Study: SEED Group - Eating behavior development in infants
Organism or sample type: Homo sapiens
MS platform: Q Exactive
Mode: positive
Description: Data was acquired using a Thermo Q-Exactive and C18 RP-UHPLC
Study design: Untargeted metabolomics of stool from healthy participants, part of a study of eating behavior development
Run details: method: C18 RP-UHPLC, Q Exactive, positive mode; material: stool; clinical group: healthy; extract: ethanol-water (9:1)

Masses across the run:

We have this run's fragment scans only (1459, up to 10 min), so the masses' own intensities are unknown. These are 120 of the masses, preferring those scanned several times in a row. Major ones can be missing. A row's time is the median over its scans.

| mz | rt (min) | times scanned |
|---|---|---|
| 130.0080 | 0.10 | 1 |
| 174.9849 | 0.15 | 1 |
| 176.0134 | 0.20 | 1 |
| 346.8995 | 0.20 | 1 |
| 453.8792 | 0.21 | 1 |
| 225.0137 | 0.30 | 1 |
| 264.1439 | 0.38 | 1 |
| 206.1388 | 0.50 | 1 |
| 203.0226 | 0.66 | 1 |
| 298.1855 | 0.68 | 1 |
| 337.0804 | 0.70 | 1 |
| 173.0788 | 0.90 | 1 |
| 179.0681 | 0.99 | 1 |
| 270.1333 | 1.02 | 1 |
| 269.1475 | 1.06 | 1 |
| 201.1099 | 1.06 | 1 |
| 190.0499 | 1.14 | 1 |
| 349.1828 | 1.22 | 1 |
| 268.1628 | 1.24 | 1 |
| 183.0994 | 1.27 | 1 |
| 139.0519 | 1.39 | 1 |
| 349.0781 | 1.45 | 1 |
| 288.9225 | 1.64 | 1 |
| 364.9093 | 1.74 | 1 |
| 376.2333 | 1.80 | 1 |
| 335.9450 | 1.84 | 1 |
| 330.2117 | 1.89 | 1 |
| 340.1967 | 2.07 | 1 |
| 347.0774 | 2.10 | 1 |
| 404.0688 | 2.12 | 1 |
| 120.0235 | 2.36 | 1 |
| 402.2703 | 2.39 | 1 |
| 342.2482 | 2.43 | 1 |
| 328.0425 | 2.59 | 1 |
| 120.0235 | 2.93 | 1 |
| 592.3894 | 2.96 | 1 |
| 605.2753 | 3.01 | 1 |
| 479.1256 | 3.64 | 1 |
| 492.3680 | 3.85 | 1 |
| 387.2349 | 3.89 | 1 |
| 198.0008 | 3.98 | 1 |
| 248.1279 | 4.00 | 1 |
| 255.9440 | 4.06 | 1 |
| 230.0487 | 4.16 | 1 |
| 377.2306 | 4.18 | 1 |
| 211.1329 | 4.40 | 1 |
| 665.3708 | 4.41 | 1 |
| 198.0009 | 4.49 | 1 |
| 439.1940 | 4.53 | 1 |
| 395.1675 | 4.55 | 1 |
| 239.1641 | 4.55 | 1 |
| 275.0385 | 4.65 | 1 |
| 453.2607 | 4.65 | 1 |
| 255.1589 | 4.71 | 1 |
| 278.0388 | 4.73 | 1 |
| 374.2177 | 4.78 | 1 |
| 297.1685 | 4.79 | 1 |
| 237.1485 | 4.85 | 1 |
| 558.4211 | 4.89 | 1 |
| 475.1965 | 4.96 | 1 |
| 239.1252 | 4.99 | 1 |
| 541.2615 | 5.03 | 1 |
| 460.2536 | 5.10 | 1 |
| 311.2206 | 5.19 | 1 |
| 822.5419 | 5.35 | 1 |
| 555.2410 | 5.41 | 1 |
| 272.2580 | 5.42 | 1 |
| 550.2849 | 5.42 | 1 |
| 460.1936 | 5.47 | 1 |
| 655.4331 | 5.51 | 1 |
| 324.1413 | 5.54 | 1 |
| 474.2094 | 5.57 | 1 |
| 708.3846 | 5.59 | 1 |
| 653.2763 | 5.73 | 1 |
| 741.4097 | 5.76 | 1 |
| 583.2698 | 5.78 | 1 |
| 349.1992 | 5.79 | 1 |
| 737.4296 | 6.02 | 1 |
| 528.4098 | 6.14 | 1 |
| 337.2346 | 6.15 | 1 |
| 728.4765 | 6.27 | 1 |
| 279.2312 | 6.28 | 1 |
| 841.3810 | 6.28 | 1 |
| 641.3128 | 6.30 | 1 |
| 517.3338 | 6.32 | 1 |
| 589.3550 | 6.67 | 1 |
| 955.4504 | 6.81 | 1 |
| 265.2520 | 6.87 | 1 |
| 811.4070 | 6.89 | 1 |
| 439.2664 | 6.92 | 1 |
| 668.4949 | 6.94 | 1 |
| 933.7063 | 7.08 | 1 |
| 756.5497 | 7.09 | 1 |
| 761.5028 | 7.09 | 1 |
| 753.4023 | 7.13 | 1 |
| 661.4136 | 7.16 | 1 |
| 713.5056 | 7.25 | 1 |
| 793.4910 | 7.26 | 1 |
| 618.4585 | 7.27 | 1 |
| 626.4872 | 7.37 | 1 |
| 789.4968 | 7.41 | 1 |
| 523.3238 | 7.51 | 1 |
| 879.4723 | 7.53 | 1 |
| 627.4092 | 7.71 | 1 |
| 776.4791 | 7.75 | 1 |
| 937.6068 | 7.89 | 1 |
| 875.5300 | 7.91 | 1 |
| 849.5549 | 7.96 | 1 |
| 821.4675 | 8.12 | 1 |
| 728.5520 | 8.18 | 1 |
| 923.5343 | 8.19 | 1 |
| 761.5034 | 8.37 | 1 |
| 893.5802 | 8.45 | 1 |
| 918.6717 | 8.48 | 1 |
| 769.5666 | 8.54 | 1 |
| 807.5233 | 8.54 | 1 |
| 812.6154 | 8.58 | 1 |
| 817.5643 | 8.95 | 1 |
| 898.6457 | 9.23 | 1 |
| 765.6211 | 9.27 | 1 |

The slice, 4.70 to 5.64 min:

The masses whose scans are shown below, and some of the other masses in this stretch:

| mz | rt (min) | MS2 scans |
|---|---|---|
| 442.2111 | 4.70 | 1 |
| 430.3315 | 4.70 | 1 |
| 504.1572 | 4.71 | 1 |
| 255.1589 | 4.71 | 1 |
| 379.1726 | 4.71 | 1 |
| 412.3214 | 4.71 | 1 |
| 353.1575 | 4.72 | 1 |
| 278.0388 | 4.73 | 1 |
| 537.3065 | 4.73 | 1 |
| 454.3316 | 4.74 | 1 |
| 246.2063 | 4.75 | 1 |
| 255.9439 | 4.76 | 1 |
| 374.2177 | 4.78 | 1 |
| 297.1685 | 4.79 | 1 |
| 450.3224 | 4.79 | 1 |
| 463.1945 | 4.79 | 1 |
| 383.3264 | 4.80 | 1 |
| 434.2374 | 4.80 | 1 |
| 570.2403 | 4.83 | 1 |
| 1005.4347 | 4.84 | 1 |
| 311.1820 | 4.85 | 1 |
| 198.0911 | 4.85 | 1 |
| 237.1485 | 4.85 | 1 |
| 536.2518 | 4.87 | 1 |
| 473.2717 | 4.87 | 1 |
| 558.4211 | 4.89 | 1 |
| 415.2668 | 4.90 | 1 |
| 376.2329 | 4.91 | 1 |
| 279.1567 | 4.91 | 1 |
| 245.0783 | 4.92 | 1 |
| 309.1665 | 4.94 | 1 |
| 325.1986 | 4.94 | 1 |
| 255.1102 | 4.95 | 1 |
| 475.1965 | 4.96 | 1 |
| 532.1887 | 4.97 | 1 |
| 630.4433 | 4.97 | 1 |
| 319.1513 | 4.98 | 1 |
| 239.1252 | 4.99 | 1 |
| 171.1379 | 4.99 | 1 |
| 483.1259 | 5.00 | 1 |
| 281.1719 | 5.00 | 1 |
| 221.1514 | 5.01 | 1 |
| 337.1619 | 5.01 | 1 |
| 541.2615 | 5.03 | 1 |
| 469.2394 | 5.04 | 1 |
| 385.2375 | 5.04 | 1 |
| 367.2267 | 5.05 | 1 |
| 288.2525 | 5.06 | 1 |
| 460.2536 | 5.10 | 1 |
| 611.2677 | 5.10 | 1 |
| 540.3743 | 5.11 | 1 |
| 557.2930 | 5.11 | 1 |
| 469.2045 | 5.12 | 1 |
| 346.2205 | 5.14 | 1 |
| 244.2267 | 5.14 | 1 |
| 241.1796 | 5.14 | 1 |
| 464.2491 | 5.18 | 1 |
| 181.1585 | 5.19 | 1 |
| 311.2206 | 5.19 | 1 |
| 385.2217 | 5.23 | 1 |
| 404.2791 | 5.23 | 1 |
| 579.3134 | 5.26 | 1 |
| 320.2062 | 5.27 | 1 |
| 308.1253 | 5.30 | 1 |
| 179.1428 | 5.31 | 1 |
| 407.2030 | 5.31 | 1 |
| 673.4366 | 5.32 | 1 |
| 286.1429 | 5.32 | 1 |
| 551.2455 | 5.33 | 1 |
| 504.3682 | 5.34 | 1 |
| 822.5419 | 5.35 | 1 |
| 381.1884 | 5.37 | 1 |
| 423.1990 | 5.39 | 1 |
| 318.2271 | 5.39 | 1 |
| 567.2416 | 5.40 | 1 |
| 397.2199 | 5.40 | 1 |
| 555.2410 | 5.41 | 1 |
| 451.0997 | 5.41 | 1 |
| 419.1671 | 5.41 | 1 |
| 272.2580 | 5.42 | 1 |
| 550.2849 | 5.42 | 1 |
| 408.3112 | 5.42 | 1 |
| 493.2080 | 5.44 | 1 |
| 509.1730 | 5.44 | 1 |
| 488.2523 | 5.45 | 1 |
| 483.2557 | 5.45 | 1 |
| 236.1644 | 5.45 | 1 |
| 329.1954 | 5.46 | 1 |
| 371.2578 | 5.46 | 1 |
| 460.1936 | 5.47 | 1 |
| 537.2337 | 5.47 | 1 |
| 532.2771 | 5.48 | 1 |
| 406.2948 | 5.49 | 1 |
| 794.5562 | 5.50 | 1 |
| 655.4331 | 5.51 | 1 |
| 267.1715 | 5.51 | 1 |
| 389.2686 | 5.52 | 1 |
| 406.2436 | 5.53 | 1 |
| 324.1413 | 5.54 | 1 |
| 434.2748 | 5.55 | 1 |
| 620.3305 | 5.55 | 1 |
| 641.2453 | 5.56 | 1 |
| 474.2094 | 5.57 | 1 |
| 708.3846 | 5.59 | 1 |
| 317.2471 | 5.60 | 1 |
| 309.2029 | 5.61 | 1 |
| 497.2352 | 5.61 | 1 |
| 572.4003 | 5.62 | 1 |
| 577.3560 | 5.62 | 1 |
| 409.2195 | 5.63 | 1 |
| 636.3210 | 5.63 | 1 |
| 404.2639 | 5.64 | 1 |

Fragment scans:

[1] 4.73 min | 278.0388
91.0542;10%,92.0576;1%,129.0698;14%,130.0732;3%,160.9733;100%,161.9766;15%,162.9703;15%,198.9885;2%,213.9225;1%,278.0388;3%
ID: Reads as inorganic or metal-containing ion.

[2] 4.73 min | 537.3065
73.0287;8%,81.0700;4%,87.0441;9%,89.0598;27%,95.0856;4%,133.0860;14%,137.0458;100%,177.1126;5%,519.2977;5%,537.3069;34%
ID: Tentative composition C24H50NaO9S+. The call may need more than this one scan.

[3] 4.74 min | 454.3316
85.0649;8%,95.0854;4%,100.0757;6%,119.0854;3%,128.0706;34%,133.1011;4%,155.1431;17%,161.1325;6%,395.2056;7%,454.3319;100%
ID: Tentative composition C29H44NO3+.
Assigned peaks:
- 85.0649 C5H9O+
- 95.0854 C7H11+
- 100.0757 C5H10NO+
- 119.0854 C9H11+
- 128.0706 C6H10NO2+
- 155.1431 C10H19O+
- 161.1325 C12H17+
- 454.3319 C29H44NO3+ precursor

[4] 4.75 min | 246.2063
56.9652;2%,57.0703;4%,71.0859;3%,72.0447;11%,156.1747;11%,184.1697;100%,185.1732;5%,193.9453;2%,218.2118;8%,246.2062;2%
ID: Ion formula C13H28NO3+; adduct and structure open.
Assigned peaks:
- 72.0447 C3H6NO+
- 156.1747 C10H22N+ (C3H6O3 lost)
- 184.1697 C11H22NO+ (C2H6O2 lost)
- 218.2118 C12H28NO2+ (CO lost)
- 246.2062 C13H28NO3+ precursor

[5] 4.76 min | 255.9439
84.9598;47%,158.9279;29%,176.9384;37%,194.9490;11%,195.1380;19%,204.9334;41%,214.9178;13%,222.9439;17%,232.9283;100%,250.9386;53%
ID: Reads as inorganic or metal-containing ion.

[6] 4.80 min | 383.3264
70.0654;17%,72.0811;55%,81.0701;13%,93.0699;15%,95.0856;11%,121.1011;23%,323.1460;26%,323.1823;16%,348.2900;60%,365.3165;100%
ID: C22H43N2O3+; most likely C22H42N2O3 as [M+H]+. No structure assigned.
Assigned peaks:
- 70.0654 C4H8N+
- 72.0811 C4H10N+
- 81.0701 C6H9+
- 93.0699 C7H9+
- 95.0856 C7H11+
- 121.1011 C9H13+
- 348.2900 C22H38NO2+ (H2O + NH3 lost)
- 365.3165 C22H41N2O2+ (H2O lost)

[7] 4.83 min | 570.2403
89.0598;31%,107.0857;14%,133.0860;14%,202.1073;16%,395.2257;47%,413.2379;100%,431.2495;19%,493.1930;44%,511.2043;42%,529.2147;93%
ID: Low-mass fragments fit 107.0857 C8H11+, 89.0598 C4H9O2+.

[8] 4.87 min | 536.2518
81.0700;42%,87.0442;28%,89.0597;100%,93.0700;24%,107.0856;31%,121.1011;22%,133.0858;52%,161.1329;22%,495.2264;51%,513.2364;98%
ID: Low-mass fragments fit 161.1329 C12H17+, 121.1011 C9H13+, 107.0856 C8H11+, 93.0700 C7H9+, 89.0597 C4H9O2+, 87.0442 C4H7O2+, 81.0700 C6H9+.

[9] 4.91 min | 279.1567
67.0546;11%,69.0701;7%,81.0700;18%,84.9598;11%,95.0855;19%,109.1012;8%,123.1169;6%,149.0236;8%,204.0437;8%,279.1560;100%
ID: Tentative composition C14H24NaO4+.
Assigned peaks:
- 67.0546 C5H7+
- 69.0701 C5H9+
- 81.0700 C6H9+
- 95.0855 C7H11+
- 109.1012 C8H13+
- 123.1169 C9H15+
- 279.1560 C14H24NaO4+ precursor

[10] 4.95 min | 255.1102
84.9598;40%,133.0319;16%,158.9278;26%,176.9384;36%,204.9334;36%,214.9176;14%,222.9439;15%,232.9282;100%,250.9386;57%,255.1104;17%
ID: Reads as inorganic or metal-containing ion.

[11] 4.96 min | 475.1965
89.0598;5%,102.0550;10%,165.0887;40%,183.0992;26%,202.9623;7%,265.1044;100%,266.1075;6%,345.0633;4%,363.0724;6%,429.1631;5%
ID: C20H36NaO9S+; most likely C20H36O9S as [M+Na]+. No structure assigned. Class: Fatty Acyls.
Assigned peaks:
- 89.0598 C4H9O2+
- 165.0887 C8H14NaO2+
- 183.0992 C8H16NaO3+
- 202.9623 C4H4NaO6S+
- 265.1044 C12H18NaO5+
- 345.0633 C12H18NaO8S+
- 363.0724 C12H20NaO9S+

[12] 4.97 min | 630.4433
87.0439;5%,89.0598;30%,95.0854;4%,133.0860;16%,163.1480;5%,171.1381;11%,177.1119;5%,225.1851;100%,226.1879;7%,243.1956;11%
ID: C30H64NO12+; most likely C30H60O12 as [M+NH4]+. No structure assigned.
Assigned peaks:
- 87.0439 C4H7O2+
- 89.0598 C4H9O2+
- 95.0854 C7H11+
- 163.1480 C12H19+
- 171.1381 C10H19O2+
- 177.1119 C8H17O4+
- 225.1851 C14H25O2+
- 243.1956 C14H27O3+

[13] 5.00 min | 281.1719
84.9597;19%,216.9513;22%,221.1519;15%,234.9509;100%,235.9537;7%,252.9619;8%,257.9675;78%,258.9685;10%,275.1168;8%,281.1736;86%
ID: C14H26NaO4+; most likely C14H26O4 as [M+Na]+. No structure assigned. Some main peaks are unassigned, so the spectrum may be mixed.

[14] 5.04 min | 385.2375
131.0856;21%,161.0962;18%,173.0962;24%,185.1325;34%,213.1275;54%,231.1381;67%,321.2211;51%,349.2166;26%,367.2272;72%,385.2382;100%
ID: Ion formula C24H33O4+; adduct and structure open. Class: Steroids and steroid derivatives.
Candidates for C24H32O4 [M+H]+, with the chance of each:
- CC(CCC(=O)O)C1CCC2C3C=CC4=CC(=O)CCC4(C)C3CC(=O)C12C 0.24
- none of these 0.76
Assigned peaks:
- 131.0856 C10H11+
- 161.0962 C11H13O+
- 173.0962 C12H13O+
- 185.1325 C14H17+
- 213.1275 C15H17O+
- 231.1381 C15H19O2+
- 321.2211 C23H29O+ (CH2O2 + H2O lost)
- 349.2166 C24H29O2+ (2 H2O lost)
- 367.2272 C24H31O3+ (H2O lost)
- 385.2382 C24H33O4+ precursor

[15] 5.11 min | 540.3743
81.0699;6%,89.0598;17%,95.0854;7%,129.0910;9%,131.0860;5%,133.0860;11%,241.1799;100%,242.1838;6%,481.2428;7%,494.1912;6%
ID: C26H54NO10+; most likely C26H50O10 as [M+NH4]+. No structure assigned.
Assigned peaks:
- 81.0699 C6H9+
- 89.0598 C4H9O2+
- 95.0854 C7H11+
- 129.0910 C7H13O2+
- 131.0860 C10H11+
- 241.1799 C14H25O3+

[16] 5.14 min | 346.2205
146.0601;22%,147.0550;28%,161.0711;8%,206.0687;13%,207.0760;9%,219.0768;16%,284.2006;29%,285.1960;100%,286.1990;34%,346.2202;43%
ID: Tentative composition C20H29N2O3+. What was isolated is the M+1 isotope of that ion.

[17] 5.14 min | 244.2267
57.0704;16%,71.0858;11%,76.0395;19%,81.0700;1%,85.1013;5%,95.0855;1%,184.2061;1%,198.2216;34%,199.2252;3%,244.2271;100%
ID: [M+H]+ of C14H29NO2; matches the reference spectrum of CCCCCCCCCCCCNCC(=O)O. Chain isomers are possible.
Assigned peaks:
- 57.0704 C4H9+
- 71.0858 C5H11+
- 76.0395 C2H6NO2+
- 85.1013 C6H13+
- 198.2216 C13H28N+ (CH2O2 lost)
- 244.2271 C14H30NO2+ precursor

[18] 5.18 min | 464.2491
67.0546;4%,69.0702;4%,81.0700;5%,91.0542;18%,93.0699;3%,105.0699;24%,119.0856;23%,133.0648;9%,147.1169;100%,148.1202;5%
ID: C21H38NO10+; most likely C21H34O10 as [M+NH4]+. No structure assigned. Class: Carboxylic acids and derivatives.
Assigned peaks:
- 67.0546 C5H7+
- 69.0702 C5H9+
- 81.0700 C6H9+
- 91.0542 C7H7+
- 105.0699 C8H9+
- 119.0856 C9H11+
- 133.0648 C9H9O+
- 147.1169 C11H15+

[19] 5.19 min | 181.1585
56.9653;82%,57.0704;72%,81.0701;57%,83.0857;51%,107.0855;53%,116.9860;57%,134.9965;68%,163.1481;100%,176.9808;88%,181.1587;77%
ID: Ion formula C12H21O+; adduct and structure open.
Assigned peaks:
- 57.0704 C4H9+
- 81.0701 C6H9+
- 83.0857 C6H11+ (C6H10O lost)
- 107.0855 C8H11+ (C4H10O lost)
- 163.1481 C12H19+ (H2O lost)
- 181.1587 C12H21O+ precursor

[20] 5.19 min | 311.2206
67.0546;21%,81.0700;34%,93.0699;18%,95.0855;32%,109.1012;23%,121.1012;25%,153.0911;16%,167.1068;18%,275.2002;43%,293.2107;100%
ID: Ion formula C18H31O4+; adduct and structure open.
Assigned peaks:
- 67.0546 C5H7+
- 81.0700 C6H9+
- 93.0699 C7H9+
- 95.0855 C7H11+
- 109.1012 C8H13+
- 121.1012 C9H13+
- 153.0911 C9H13O2+
- 167.1068 C10H15O2+
- 275.2002 C18H27O2+ (2 H2O lost)
- 293.2107 C18H29O3+ (H2O lost)

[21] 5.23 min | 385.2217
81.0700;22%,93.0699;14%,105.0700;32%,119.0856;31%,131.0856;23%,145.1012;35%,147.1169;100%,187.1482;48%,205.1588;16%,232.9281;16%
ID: C20H33O7+; most likely C20H32O7 as [M+H]+. No structure assigned.
Assigned peaks:
- 81.0700 C6H9+
- 93.0699 C7H9+
- 105.0700 C8H9+
- 119.0856 C9H11+
- 131.0856 C10H11+
- 145.1012 C11H13+
- 147.1169 C11H15+
- 187.1482 C14H19+
- 205.1588 C14H21O+

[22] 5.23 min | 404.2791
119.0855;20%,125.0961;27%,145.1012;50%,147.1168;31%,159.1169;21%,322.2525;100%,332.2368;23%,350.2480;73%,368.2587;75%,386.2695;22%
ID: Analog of 3a-7,12-diketo-cholanic-acid (CC(CCC(=O)O)C1CCC2C3C(=O)CC4CC(O)CCC4(C)C3CC(=O)C12C); mass difference -0.9840, +HN -O. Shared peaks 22, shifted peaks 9. So [M+H]+ of C24H37NO4. The formula is firmer than the structure.
Assigned peaks:
- 119.0855 C9H11+
- 145.1012 C11H13+
- 147.1168 C11H15+
- 159.1169 C12H15+
- 322.2525 C23H32N+
- 332.2368 C24H30N+
- 350.2480 C24H32NO+ (3 H2O lost)
- 368.2587 C24H34NO2+ (2 H2O lost)
- 386.2695 C24H36NO3+ (H2O lost)

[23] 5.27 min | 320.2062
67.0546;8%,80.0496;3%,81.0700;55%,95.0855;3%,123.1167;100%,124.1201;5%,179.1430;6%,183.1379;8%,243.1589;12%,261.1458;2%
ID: C15H30NO6+; most likely C15H26O6 as [M+NH4]+. No structure assigned.
Candidates for C15H26O6 [M+NH4]+, with the chance of each:
- 2,2-bis(acetyloxymethyl)heptyl acetate, CCCCCC(COC(C)=O)(COC(C)=O)COC(C)=O 0.32
- (6,7-diacetyloxy-5-ethylheptyl) acetate, CCC(CCCCOC(C)=O)C(COC(C)=O)OC(C)=O 0.04
- CCCCCCC(OC(C)=O)C(COC(C)=O)OC(C)=O (in silico) 0.04
- none of these 0.60
Assigned peaks:
- 67.0546 C5H7+
- 81.0700 C6H9+
- 123.1167 C9H15+
- 179.1430 C12H19O+
- 183.1379 C11H19O2+
- 243.1589 C13H23O4+ (C2H7NO2 lost)

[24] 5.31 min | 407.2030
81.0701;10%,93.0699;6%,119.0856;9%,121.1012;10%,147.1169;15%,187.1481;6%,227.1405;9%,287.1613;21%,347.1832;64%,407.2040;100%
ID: Comes out with scan 21, and the two masses fit one molecule, C20H32O7, as [M+H]+ there and [M+Na]+ here. So this ion is probably C20H32NaO7+.
Assigned peaks:
- 81.0701 C6H9+
- 93.0699 C7H9+
- 119.0856 C9H11+
- 121.1012 C9H13+
- 147.1169 C11H15+
- 187.1481 C14H19+
- 227.1405 C14H20NaO+
- 287.1613 C16H24NaO3+
- 347.1832 C18H28NaO5+ (C2H4O2 lost)
- 407.2040 C20H32NaO7+ precursor

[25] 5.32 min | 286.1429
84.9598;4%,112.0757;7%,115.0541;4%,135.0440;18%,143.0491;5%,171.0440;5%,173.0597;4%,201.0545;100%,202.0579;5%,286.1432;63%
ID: C17H19NO3, seen as [M+H]+. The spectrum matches Piperine, O=C(C=CC=Cc1ccc2c(c1)OCO2)N1CCCCC1 (MSI level 2). Belongs to Alkaloids and derivatives.
Assigned peaks:
- 112.0757 C6H10NO+ (piece *C(=O)N1CCCCC1)
- 115.0541 C9H7+
- 135.0440 C8H7O2+
- 143.0491 C10H7O+
- 171.0440 C11H7O2+
- 173.0597 C11H9O2+ (piece *C=CC=Cc1ccc2c(c1)OCO2)
- 201.0545 C12H9O3+ (piece *C(=O)C=CC=Cc1ccc2c(c1)OCO2)
- 286.1432 C17H20NO3+ precursor

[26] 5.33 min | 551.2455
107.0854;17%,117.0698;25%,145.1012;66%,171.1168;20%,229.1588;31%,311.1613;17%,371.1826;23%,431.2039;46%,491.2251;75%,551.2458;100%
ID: C26H40NaO11+; most likely C26H40O11 as [M+Na]+. No structure assigned.
Assigned peaks:
- 107.0854 C8H11+
- 117.0698 C9H9+
- 145.1012 C11H13+
- 171.1168 C13H15+
- 229.1588 C16H21O+
- 311.1613 C18H24NaO3+
- 371.1826 C20H28NaO5+
- 431.2039 C22H32NaO7+
- 491.2251 C24H36NaO9+ (C2H4O2 lost)
- 551.2458 C26H40NaO11+ precursor

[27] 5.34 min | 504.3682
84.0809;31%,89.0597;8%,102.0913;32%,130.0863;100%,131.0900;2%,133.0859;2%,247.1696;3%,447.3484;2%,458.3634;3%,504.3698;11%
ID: Tentative composition C30H50NO5+.
Assigned peaks:
- 84.0809 C5H10N+
- 102.0913 C5H12NO+
- 130.0863 C6H12NO2+
- 504.3698 C30H50NO5+ precursor

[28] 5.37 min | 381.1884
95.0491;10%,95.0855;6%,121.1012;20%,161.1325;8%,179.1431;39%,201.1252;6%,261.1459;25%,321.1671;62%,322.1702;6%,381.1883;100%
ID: C18H30NaO7+; most likely C18H30O7 as [M+Na]+. No structure assigned.
Assigned peaks:
- 95.0491 C6H7O+
- 95.0855 C7H11+
- 121.1012 C9H13+
- 161.1325 C12H17+
- 179.1431 C12H19O+
- 201.1252 C12H18NaO+
- 261.1459 C14H22NaO3+
- 321.1671 C16H26NaO5+ (C2H4O2 lost)
- 381.1883 C18H30NaO7+ precursor

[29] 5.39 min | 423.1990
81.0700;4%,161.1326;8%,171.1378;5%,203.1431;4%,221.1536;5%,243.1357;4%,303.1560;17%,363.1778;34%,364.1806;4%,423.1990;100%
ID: C20H32NaO8+; most likely C20H32O8 as [M+Na]+. No structure assigned.
Assigned peaks:
- 81.0700 C6H9+
- 161.1326 C12H17+
- 171.1378 C10H19O2+
- 203.1431 C14H19O+
- 221.1536 C14H21O2+
- 243.1357 C14H20NaO2+
- 303.1560 C16H24NaO4+
- 363.1778 C18H28NaO6+ (C2H4O2 lost)
- 423.1990 C20H32NaO8+ precursor

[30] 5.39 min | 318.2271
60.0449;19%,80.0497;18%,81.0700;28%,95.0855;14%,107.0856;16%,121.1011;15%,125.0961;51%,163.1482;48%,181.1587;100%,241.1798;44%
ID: C16H32NO5+; most likely C16H28O5 as [M+NH4]+. No structure assigned.
Assigned peaks:
- 81.0700 C6H9+
- 95.0855 C7H11+
- 107.0856 C8H11+
- 121.1011 C9H13+
- 125.0961 C8H13O+
- 163.1482 C12H19+
- 181.1587 C12H21O+
- 241.1798 C14H25O3+ (C2H7NO2 lost)

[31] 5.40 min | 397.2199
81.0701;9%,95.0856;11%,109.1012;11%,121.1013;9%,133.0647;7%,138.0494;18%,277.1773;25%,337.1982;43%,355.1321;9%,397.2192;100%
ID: C19H34NaO7+; most likely C19H34O7 as [M+Na]+. No structure assigned.
Assigned peaks:
- 81.0701 C6H9+
- 95.0856 C7H11+
- 109.1012 C8H13+
- 121.1013 C9H13+
- 133.0647 C9H9O+
- 277.1773 C15H26NaO3+
- 337.1982 C17H30NaO5+ (C2H4O2 lost)
- 397.2192 C19H34NaO7+ precursor

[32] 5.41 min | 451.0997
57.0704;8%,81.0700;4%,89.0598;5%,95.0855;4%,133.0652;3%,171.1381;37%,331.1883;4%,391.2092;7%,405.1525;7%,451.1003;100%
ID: Ranked ion formulas (unconfirmed): C17H24O12P+, score 0.14. Low-mass fragments fit 171.1381 C10H19O2+, 95.0855 C7H11+, 89.0598 C4H9O2+, 81.0700 C6H9+, 57.0704 C4H9+.

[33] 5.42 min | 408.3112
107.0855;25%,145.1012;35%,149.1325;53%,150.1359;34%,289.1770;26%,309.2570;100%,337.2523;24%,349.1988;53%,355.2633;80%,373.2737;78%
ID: [M+NH4]+ of C24H38O4. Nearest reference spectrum 12-Ketolithocholic acid, CC(CCC(=O)O)C1CCC2C3CCC4CC(O)CCC4(C)C3CC(=O)C12C; the fit is partial, so an isomer is as likely.
Assigned peaks:
- 107.0855 C8H11+
- 145.1012 C11H13+
- 149.1325 C11H17+
- 309.2570 C23H33+
- 337.2523 C24H33O+
- 355.2633 C24H35O2+ (2 H2O + NH3 lost)
- 373.2737 C24H37O3+ (H2O + NH3 lost)

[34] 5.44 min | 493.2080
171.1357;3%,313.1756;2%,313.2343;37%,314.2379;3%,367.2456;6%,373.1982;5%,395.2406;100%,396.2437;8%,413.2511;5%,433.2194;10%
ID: C20H38NaO10S+; most likely C20H38O10S as [M+Na]+. No structure assigned.
Assigned peaks:
- 313.2343 C16H34NaO4+
- 367.2456 C19H36NaO5+
- 395.2406 C20H36NaO6+ (H2O4S lost)
- 413.2511 C20H38NaO7+ (SO3 lost)

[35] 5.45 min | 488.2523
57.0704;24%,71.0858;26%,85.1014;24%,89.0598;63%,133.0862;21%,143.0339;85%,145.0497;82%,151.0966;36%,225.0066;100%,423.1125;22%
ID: Appears at about the same time as scan 34, and the two masses fit one molecule, C20H38O10S, as [M+Na]+ there and [M+NH4]+ here. That would make the ion C20H42NO10S+.
Candidates for C20H38O10S [M+NH4]+, with the chance of each:
- CCCCCCCCCCOCCOCCOCCOC(=O)CC(C(=O)O)S(=O)(=O)O (in silico) 0.08
- CCCCCCCCCCOCCOCCOCCOC(=O)C(CC(=O)O)S(=O)(=O)O (in silico) 0.06
- none of these 0.86
Assigned peaks:
- 57.0704 C4H9+
- 71.0858 C5H11+
- 85.1014 C6H13+
- 89.0598 C4H9O2+
- 143.0339 C6H7O4+
- 145.0497 C6H9O4+
- 151.0966 C6H15O4+
- 225.0066 C6H9O7S+

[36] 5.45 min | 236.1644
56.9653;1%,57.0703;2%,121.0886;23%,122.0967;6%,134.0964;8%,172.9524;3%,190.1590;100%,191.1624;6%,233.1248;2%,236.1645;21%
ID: C14H22NO2+; most likely C14H21NO2 as [M+H]+. No structure assigned. Class: Carboxylic acids and derivatives.
Candidates for C14H21NO2 [M+H]+, with the chance of each:
- 2-(2,6-dimethylanilino)-4-methylpentanoic acid, Cc1cccc(C)c1NC(CC(C)C)C(=O)O 0.11
- 2-(3,5-dimethylanilino)-4-methylpentanoic acid, Cc1cc(C)cc(NC(CC(C)C)C(=O)O)c1 0.06
- none of these 0.83
Assigned peaks:
- 121.0886 C8H11N+•
- 122.0967 C8H12N+
- 134.0964 C9H12N+
- 190.1590 C13H20N+ (CH2O2 lost)
- 236.1645 C14H22NO2+ precursor

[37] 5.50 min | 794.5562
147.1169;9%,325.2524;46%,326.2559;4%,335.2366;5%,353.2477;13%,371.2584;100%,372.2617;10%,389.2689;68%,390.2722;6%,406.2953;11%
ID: C48H76NO8+; most likely C24H36O4 as [2M+NH4]+. No structure assigned. Another ion of the same compound would help confirm this.
Assigned peaks:
- 147.1169 C11H15+
- 325.2524 C23H33O+
- 335.2366 C24H31O+
- 353.2477 C24H33O2+
- 371.2584 C24H35O3+
- 389.2689 C24H37O4+
- 406.2953 C24H40NO4+

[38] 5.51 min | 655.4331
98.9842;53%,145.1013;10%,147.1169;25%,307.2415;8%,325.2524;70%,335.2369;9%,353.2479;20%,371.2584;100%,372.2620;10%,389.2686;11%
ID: Low-mass fragments fit 147.1169 C11H15+, 145.1013 C11H13+.

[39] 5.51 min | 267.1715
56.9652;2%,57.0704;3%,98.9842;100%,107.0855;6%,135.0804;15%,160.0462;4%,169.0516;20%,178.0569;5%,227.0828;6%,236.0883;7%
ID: Ranked ion formulas (unconfirmed): C12H28O4P+, score 0.28. Low-mass fragments fit 107.0855 C8H11+.

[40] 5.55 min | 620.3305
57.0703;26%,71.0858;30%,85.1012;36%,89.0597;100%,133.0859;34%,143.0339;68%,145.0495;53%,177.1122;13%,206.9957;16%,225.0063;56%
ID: C26H54NO13S+; most likely C26H50O13S as [M+NH4]+. No structure assigned.
Candidates for C26H50O13S [M+NH4]+, with the chance of each:
- CCCCCCCCCCOCCOCCOCCOCCOCCOCCOC(=O)C(CC(=O)O)S(=O)(=O)O (in silico) 0.06
- CCCCCCCCCCOCCOCCOCCOCCOCCOCCOC(=O)CC(C(=O)O)S(=O)(=O)O (in silico) 0.05
- none of these 0.89
Assigned peaks:
- 57.0703 C4H9+
- 71.0858 C5H11+
- 85.1012 C6H13+
- 89.0597 C4H9O2+
- 143.0339 C6H7O4+
- 145.0495 C6H9O4+
- 177.1122 C8H17O4+
- 206.9957 C6H7O6S+
- 225.0063 C6H9O7S+

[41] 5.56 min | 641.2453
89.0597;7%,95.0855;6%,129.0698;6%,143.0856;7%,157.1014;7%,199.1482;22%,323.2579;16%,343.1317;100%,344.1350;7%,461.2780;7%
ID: Level 4: C34H35F3N2O7 | [M+H]+.
Assigned peaks:
- 95.0855 C7H11+
- 129.0698 C10H9+
- 143.0856 C11H11+
- 199.1482 C15H19+
- 461.2780 C30H35F2N2+

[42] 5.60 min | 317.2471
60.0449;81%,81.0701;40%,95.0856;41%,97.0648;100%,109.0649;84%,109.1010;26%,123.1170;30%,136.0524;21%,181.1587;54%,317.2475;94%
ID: C21H33O2+; most likely C21H32O2 as [M+H]+. No structure assigned.
Candidates for C21H32O2 [M+H]+, with the chance of each:
- 20-hydroxypregn-4-en-3-one, CC(O)C1CCC2C3CCC4=CC(=O)CCC4(C)C3CCC12C 0.09
- Calusterone, CC1CC2=CC(=O)CCC2(C)C2CCC3(C)C(CCC3(C)O)C12 0.07
- none of these 0.84
Assigned peaks:
- 81.0701 C6H9+
- 95.0856 C7H11+
- 97.0648 C6H9O+
- 109.0649 C7H9O+
- 109.1010 C8H13+
- 123.1170 C9H15+
- 136.0524 C8H8O2+•
- 181.1587 C12H21O+
- 317.2475 C21H33O2+ precursor

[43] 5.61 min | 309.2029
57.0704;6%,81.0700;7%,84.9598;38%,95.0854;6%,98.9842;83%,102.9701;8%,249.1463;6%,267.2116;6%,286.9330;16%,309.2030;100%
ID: Low-mass fragments fit 95.0854 C7H11+, 81.0700 C6H9+, 57.0704 C4H9+.

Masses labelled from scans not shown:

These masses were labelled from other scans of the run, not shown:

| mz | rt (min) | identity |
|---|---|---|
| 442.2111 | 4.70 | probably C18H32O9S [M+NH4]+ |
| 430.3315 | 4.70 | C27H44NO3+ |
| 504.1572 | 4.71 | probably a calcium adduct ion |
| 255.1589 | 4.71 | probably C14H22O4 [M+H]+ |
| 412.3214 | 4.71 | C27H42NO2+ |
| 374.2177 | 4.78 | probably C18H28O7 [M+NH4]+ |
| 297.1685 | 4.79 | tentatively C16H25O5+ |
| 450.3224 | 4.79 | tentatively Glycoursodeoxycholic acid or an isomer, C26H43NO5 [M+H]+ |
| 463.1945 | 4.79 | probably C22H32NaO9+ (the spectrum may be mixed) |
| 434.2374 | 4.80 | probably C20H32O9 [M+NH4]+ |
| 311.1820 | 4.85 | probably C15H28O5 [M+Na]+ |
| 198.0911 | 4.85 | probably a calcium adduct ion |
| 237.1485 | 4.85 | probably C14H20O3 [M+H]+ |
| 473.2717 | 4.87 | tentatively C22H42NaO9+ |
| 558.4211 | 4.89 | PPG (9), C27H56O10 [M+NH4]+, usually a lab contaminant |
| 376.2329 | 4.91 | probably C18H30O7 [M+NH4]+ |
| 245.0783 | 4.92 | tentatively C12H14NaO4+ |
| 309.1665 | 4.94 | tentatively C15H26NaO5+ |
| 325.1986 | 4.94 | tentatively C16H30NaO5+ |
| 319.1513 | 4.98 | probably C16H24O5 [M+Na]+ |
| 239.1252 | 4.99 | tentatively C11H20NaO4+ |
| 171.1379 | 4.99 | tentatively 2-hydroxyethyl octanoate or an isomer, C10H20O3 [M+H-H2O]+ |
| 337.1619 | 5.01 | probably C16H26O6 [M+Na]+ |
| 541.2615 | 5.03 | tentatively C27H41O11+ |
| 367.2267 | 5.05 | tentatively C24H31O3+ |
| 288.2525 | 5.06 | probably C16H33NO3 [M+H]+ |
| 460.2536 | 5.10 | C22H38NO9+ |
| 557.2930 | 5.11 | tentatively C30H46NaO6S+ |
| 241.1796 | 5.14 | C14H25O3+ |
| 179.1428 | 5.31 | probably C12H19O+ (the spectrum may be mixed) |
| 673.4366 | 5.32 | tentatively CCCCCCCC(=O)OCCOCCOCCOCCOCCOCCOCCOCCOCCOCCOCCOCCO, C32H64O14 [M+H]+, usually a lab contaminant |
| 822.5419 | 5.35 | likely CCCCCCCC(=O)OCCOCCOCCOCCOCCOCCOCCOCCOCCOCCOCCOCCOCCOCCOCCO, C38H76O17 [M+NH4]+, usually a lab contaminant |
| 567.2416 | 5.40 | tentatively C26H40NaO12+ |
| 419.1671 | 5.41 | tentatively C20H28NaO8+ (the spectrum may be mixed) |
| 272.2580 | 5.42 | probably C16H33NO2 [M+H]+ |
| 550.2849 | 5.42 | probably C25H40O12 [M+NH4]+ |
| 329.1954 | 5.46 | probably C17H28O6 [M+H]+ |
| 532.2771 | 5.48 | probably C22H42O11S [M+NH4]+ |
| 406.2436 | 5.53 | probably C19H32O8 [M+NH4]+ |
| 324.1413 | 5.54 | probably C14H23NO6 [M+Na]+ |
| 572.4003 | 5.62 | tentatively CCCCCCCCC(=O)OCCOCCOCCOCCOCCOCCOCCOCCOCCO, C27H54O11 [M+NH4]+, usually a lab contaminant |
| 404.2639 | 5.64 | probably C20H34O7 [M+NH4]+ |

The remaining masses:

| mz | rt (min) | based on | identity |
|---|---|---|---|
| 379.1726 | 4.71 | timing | probably [M+Na]+ of the molecule that gives 374.2177 (C18H28O7) |
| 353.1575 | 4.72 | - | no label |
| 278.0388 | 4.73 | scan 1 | probably an inorganic or metal-containing ion |
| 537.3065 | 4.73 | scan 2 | tentatively C24H50NaO9S+ |
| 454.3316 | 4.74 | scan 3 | tentatively C29H44NO3+ |
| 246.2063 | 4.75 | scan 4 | C13H28NO3+ |
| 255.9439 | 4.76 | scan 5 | probably an inorganic or metal-containing ion |
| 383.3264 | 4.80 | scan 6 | probably C22H42N2O3 [M+H]+ |
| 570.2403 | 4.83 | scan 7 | no label |
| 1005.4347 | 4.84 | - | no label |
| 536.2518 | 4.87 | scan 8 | no label |
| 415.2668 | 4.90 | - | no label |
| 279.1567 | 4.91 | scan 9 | tentatively C14H24NaO4+ |
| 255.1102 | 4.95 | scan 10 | probably an inorganic or metal-containing ion |
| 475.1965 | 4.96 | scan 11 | probably C20H36O9S [M+Na]+ |
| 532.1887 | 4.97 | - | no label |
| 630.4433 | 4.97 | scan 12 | probably C30H60O12 [M+NH4]+ |
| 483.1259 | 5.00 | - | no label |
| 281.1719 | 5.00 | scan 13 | probably C14H26O4 [M+Na]+ (the spectrum may be mixed) |
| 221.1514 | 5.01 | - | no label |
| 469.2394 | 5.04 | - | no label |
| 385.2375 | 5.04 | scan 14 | C24H33O4+ |
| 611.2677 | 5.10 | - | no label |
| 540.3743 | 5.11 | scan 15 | probably C26H50O10 [M+NH4]+ |
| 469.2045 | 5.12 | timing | probably [M+Na]+ of the molecule that gives 464.2491 (C21H34O10) |
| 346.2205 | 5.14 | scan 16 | perhaps an isotope peak of C20H29N2O3+ |
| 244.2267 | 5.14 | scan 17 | putatively CCCCCCCCCCCCNCC(=O)O or an isomer, C14H29NO2 [M+H]+, usually a lab contaminant |
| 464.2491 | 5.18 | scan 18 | probably C21H34O10 [M+NH4]+ |
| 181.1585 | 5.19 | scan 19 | C12H21O+ |
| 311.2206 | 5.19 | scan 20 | C18H31O4+ |
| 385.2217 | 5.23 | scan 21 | probably C20H32O7 [M+H]+ |
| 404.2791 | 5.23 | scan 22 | probably C24H37NO4 [M+H]+ |
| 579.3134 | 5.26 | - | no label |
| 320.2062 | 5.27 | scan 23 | probably C15H26O6 [M+NH4]+ |
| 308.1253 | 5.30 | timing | probably [M+Na]+ of the molecule that gives 286.1429 (putatively Piperine) |
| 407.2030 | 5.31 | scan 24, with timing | probably [M+Na]+ of the molecule that gives 385.2217 (C20H32O7) |
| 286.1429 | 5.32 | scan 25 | putatively Piperine, C17H19NO3 [M+H]+ |
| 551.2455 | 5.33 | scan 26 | probably C26H40O11 [M+Na]+ |
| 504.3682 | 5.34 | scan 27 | tentatively C30H50NO5+ |
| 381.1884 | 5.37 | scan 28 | probably C18H30O7 [M+Na]+ |
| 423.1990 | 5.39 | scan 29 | probably C20H32O8 [M+Na]+ |
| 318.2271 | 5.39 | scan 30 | probably C16H28O5 [M+NH4]+ |
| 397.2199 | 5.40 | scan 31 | probably C19H34O7 [M+Na]+ |
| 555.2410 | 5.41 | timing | probably [M+Na]+ of the molecule that gives 550.2849 (C25H40O12) |
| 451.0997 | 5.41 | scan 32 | no label |
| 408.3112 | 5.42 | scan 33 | tentatively 12-Ketolithocholic acid or an isomer, C24H38O4 [M+NH4]+ |
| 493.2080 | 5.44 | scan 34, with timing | probably [M+Na]+ of the molecule that gives 488.2523 (C20H38O10S) |
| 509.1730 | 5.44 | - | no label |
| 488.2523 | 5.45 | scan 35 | probably C20H38O10S [M+NH4]+ |
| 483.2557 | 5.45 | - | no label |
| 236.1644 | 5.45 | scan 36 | probably C14H21NO2 [M+H]+ |
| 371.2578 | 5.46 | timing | probably [M+H-H2O]+ of the molecule that gives 794.5562 (C24H36O4) |
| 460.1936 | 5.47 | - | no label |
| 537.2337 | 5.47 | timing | probably [M+Na]+ of the molecule that gives 532.2771 (C22H42O11S) |
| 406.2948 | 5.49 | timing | probably [M+NH4]+ of the molecule that gives 794.5562 (C24H36O4) |
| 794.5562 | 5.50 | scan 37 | probably C24H36O4 [2M+NH4]+ |
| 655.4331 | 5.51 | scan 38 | no label |
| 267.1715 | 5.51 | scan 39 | no label |
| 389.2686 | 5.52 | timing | probably [M+H]+ of the molecule that gives 794.5562 (C24H36O4) |
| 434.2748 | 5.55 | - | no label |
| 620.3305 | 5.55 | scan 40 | probably C26H50O13S [M+NH4]+ |
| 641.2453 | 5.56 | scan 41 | probably C34H35F3N2O7 [M+H]+ |
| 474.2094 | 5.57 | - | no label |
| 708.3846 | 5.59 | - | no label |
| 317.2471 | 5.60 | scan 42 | probably C21H32O2 [M+H]+ |
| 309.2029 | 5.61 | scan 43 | no label |
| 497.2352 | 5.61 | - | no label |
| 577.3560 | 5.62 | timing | probably [M+Na]+ of the molecule that gives 572.4003 (tentatively CCCCCCCCC(=O)OCCOCCOCCOCCOCCOCCOCCOCCOCCO), usually a lab contaminant |
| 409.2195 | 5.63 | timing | probably [M+Na]+ of the molecule that gives 404.2639 (C20H34O7) |
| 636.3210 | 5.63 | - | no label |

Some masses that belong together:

- At 4.78 min, 2 masses probably come from one molecule, C18H28O7: 374.2177 [M+NH4]+ and 379.1726 [M+Na]+.
- At 5.18 min, 2 masses probably come from one molecule, C21H34O10: 464.2491 [M+NH4]+ and 469.2045 [M+Na]+.
- At 5.23 min, 2 masses probably come from one molecule, C20H32O7: 385.2217 [M+H]+ and 407.2030 [M+Na]+.
- At 5.32 min, 2 masses probably come from one molecule, putatively Piperine (C17H19NO3): 286.1429 [M+H]+ and 308.1253 [M+Na]+.
- At 5.42 min, 2 masses probably come from one molecule, C25H40O12: 550.2849 [M+NH4]+ and 555.2410 [M+Na]+.
- At 5.45 min, 2 masses probably come from one molecule, C20H38O10S: 488.2523 [M+NH4]+ and 493.2080 [M+Na]+.
- At 5.48 min, 2 masses probably come from one molecule, C22H42O11S: 532.2771 [M+NH4]+ and 537.2337 [M+Na]+.
- At 5.50 min, 4 masses probably come from one molecule, C24H36O4: 794.5562 [2M+NH4]+, 389.2686 [M+H]+, 406.2948 [M+NH4]+ and 371.2578 [M+H-H2O]+.
- At 5.62 min, 2 masses probably come from one molecule, tentatively CCCCCCCCC(=O)OCCOCCOCCOCCOCCOCCOCCOCCOCCO (C27H54O11), usually a lab contaminant: 572.4003 [M+NH4]+ and 577.3560 [M+Na]+.
- At 5.64 min, 2 masses probably come from one molecule, C20H34O7: 404.2639 [M+NH4]+ and 409.2195 [M+Na]+.